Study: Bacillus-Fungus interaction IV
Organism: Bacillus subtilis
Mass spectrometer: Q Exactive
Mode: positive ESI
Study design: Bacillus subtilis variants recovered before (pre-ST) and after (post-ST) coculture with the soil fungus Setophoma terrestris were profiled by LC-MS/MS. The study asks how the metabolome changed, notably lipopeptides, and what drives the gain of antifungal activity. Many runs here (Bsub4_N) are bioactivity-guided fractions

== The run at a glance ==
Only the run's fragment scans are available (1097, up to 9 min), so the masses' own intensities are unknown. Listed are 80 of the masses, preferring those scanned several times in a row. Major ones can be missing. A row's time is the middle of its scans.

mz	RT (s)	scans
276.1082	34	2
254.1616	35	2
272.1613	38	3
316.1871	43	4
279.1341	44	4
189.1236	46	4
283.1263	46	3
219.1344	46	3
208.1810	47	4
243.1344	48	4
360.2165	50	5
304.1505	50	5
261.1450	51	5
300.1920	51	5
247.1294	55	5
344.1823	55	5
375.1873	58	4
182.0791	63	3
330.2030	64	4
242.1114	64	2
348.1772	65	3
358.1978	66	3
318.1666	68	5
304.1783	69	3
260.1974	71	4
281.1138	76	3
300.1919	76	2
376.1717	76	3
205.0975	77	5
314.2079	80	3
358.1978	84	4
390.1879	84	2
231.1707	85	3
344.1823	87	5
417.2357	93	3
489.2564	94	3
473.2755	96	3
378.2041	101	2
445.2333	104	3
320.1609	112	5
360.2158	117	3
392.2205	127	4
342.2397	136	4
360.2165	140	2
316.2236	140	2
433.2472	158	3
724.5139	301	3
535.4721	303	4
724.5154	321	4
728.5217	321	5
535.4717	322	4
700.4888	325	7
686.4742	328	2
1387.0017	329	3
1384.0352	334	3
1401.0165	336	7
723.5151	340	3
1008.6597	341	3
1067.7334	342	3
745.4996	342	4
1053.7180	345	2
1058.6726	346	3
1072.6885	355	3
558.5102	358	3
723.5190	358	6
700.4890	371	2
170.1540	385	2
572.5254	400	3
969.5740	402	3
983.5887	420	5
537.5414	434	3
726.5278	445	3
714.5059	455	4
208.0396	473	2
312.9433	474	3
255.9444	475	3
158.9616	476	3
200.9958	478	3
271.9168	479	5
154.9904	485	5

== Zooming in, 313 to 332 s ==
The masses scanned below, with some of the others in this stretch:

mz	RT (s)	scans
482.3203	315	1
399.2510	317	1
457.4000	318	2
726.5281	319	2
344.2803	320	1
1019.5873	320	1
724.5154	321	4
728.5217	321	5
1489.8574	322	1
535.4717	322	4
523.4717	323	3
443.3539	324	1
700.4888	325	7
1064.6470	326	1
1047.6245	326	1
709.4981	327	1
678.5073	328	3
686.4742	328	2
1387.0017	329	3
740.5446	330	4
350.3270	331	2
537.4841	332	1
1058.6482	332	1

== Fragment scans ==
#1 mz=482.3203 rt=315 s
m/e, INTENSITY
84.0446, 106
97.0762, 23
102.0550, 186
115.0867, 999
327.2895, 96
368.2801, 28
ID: By mass alone: 115.0867 C5H11N2O+, 102.0550 C4H8NO2+, 84.0446 C4H6NO+.

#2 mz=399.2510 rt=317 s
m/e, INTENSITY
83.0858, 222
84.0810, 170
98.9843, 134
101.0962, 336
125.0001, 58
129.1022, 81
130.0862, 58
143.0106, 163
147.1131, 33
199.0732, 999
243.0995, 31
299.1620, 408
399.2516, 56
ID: By mass alone: 101.0962 C6H13O+, 84.0810 C5H10N+, 83.0858 C6H11+.

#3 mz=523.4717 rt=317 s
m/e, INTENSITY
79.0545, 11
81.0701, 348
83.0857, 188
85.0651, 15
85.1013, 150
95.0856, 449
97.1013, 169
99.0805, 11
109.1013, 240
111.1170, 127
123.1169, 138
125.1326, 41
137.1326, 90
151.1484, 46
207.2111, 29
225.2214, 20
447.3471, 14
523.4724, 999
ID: Ion formula probably C33H63O4+.
Fragment ions: 523.4724 C33H63O4+ precursor; 225.2214 C15H29O+; 207.2111 C15H27+; 151.1484 C11H19+; 137.1326 C10H17+; 125.1326 C9H17+; 123.1169 C9H15+; 111.1170 C8H15+; 109.1013 C8H13+; 97.1013 C7H13+; 95.0856 C7H11+; 85.1013 C6H13+; 83.0857 C6H11+; 81.0701 C6H9+

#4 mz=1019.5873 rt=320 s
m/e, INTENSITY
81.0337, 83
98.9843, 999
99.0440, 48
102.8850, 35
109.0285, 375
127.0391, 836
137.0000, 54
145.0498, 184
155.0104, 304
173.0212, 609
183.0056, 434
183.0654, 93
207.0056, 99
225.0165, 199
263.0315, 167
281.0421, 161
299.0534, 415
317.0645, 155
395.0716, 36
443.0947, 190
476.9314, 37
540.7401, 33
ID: By mass alone: 127.0391 C6H7O3+, 109.0285 C6H5O2+, 81.0337 C5H5O+.

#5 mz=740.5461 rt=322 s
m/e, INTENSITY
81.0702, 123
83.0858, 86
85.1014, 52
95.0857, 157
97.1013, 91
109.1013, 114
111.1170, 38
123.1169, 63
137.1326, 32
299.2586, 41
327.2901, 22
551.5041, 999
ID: Level 3: PG 32:0 | C38H75O10P | [M+NH4]+.
Fragment ions: 551.5041 C35H67O4+; 299.2586 C18H35O3+; 123.1169 C9H15+; 109.1013 C8H13+; 97.1013 C7H13+; 95.0857 C7H11+; 85.1014 C6H13+; 83.0858 C6H11+; 81.0702 C6H9+

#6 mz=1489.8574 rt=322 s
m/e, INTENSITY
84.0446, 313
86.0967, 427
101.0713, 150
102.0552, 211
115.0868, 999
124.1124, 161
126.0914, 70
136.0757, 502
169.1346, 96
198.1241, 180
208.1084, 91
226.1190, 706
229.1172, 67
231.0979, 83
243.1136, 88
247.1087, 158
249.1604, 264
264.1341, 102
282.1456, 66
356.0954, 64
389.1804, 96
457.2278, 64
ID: [M+H]+ of C75H116N12O19; a weak lead is SNA-60-367-23, CCC(C)C1NC(=O)C(Cc2ccc(O)cc2)NC(=O)C(CCC(N)=O)NC(=O)C2CCCN2C(=O)C(C(C)C)NC(=O)C(CCC(=O)O)NC(=O)C(C(C)O)NC(=O)C(NC(=O)C(CCCN)NC(=O)C(CCC(=O)O)NC(=O)CCCCCCCCCCCCCC(C)C)Cc2ccc(cc2)OC1=O or something close to it. Class: Peptidomimetics.
Fragment ions: 264.1341 C13H18N3O3+; 249.1604 C14H21N2O2+; 247.1087 C13H15N2O3+; 243.1136 C14H15N2O2+; 231.0979 C9H15N2O5+; 226.1190 C10H16N3O3+; 208.1084 C10H14N3O2+; 198.1241 C9H16N3O2+; 169.1346 C9H17N2O+; 136.0757 C8H10NO+; 126.0914 C7H12NO+; 124.1124 C8H14N+; 115.0868 C5H11N2O+; 102.0552 C4H8NO2+; 101.0713 C4H9N2O+; 86.0967 C5H12N+; 84.0446 C4H6NO+
Structure candidates for C75H116N12O19 [M+H]+, most likely first: SNA-60-367-23, CCC(C)C1NC(=O)C(Cc2ccc(O)cc2)NC(=O)C(CCC(N)=O)NC(=O)C2CCCN2C(=O)C(C(C)C)NC(=O)C(CCC(=O)O)NC(=O)C(C(C)O)NC(=O)C(NC(=O)C(CCCN)NC(=O)C(CCC(=O)O)NC(=O)CCCCCCCCCCCCCC(C)C)Cc2ccc(cc2)OC1=O: 0.16; SNA-60-367-21, CCC(C)CCCCCCCCCCCCC(=O)NC(CCC(=O)O)C(=O)NC(CCCN)C(=O)NC1Cc2ccc(cc2)OC(=O)C(C(C)CC)NC(=O)C(Cc2ccc(O)cc2)NC(=O)C(CCC(N)=O)NC(=O)C2CCCN2C(=O)C(C(C)C)NC(=O)C(CCC(=O)O)NC(=O)C(C(C)O)NC1=O: 0.07; other: 0.77

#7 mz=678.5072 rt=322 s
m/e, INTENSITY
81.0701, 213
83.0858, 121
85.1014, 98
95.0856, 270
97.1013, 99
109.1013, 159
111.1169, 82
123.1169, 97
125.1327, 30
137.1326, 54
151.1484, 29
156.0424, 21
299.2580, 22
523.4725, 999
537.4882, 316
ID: phosphatidylethanolamine; PE 31:0; C36H72NO8P; [M+H]+. Only the total of carbons and double bonds is known.
Fragment ions: 537.4882 C34H65O4+ (loss of C2H8NO4P); 523.4725 C33H63O4+ (loss of C3H10NO4P); 137.1326 C10H17+; 123.1169 C9H15+; 111.1169 C8H15+; 109.1013 C8H13+; 97.1013 C7H13+; 95.0856 C7H11+; 85.1014 C6H13+; 83.0858 C6H11+; 81.0701 C6H9+

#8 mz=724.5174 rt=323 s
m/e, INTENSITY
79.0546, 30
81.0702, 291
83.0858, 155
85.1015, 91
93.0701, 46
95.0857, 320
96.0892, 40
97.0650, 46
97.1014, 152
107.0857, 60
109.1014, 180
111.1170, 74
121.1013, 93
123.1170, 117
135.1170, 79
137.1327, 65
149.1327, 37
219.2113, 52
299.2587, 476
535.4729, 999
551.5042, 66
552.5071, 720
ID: Ion C37H75NO10P+, likely [M+NH4]+ of C37H71O10P; structure open. Class: Glycerophospholipids.
Fragment ions: 551.5042 C35H67O4+ (loss of C2H8NO6P); 535.4729 C34H63O4+; 299.2587 C18H35O3+; 219.2113 C16H27+; 137.1327 C10H17+; 135.1170 C10H15+; 123.1170 C9H15+; 121.1013 C9H13+; 111.1170 C8H15+; 109.1014 C8H13+; 107.0857 C8H11+; 97.1014 C7H13+; 97.0650 C6H9O+; 95.0857 C7H11+; 93.0701 C7H9+; 85.1015 C6H13+; 83.0858 C6H11+; 81.0702 C6H9+

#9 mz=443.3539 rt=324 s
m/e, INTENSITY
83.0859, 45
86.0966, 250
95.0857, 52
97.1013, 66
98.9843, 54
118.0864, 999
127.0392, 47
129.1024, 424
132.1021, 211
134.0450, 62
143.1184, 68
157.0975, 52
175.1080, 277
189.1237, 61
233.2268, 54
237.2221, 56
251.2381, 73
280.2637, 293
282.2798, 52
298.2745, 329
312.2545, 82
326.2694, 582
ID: By mass alone: 157.0975 C7H13N2O2+, 143.1184 C7H15N2O+, 132.1021 C6H14NO2+, 129.1024 C6H13N2O+, 118.0864 C5H12NO2+, 97.1013 C7H13+, 95.0857 C7H11+, 86.0966 C5H12N+.

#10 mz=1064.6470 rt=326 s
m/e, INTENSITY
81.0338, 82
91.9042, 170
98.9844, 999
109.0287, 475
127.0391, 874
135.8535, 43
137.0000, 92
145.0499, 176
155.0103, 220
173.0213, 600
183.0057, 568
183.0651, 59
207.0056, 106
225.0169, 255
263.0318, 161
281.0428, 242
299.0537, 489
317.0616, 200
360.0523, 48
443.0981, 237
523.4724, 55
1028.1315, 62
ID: Ion formula probably C50H99NO20P+. Another ion of the same compound would help confirm this.
Fragment ions: 299.0537 C9H16O9P+; 281.0428 C9H14O8P+; 263.0318 C9H12O7P+; 225.0169 C6H10O7P+; 207.0056 C6H8O6P+; 183.0651 C9H11O4+; 183.0057 C4H8O6P+; 173.0213 C3H10O6P+; 155.0103 C3H8O5P+; 145.0499 C6H9O4+; 137.0000 C3H6O4P+; 127.0391 C6H7O3+; 109.0287 C6H5O2+; 98.9844 H4O4P+; 81.0338 C5H5O+

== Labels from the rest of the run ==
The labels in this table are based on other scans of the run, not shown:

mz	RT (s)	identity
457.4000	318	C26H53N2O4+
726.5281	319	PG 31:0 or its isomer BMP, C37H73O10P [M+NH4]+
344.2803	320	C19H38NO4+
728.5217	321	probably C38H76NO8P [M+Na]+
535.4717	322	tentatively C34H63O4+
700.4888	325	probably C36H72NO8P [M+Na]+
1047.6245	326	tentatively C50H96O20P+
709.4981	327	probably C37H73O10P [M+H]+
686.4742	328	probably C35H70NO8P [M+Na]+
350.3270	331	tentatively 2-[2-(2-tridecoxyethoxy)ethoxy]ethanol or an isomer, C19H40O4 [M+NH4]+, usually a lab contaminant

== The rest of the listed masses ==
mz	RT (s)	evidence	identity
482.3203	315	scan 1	unknown
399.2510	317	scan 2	unknown
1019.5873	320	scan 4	unknown
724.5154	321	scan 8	probably C37H71O10P [M+NH4]+
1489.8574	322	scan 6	tentatively SNA-60-367-23 or an isomer, C75H116N12O19 [M+H]+
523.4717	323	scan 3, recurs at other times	tentatively C33H63O4+ (perhaps background, or a peak's tail)
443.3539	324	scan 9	unknown
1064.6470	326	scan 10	tentatively C50H99NO20P+
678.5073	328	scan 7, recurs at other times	PE 31:0, C36H72NO8P [M+H]+ (perhaps background, or a peak's tail)
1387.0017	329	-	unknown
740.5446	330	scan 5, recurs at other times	PG 32:0 or its isomer BMP, C38H75O10P [M+NH4]+ (perhaps background, or a peak's tail)
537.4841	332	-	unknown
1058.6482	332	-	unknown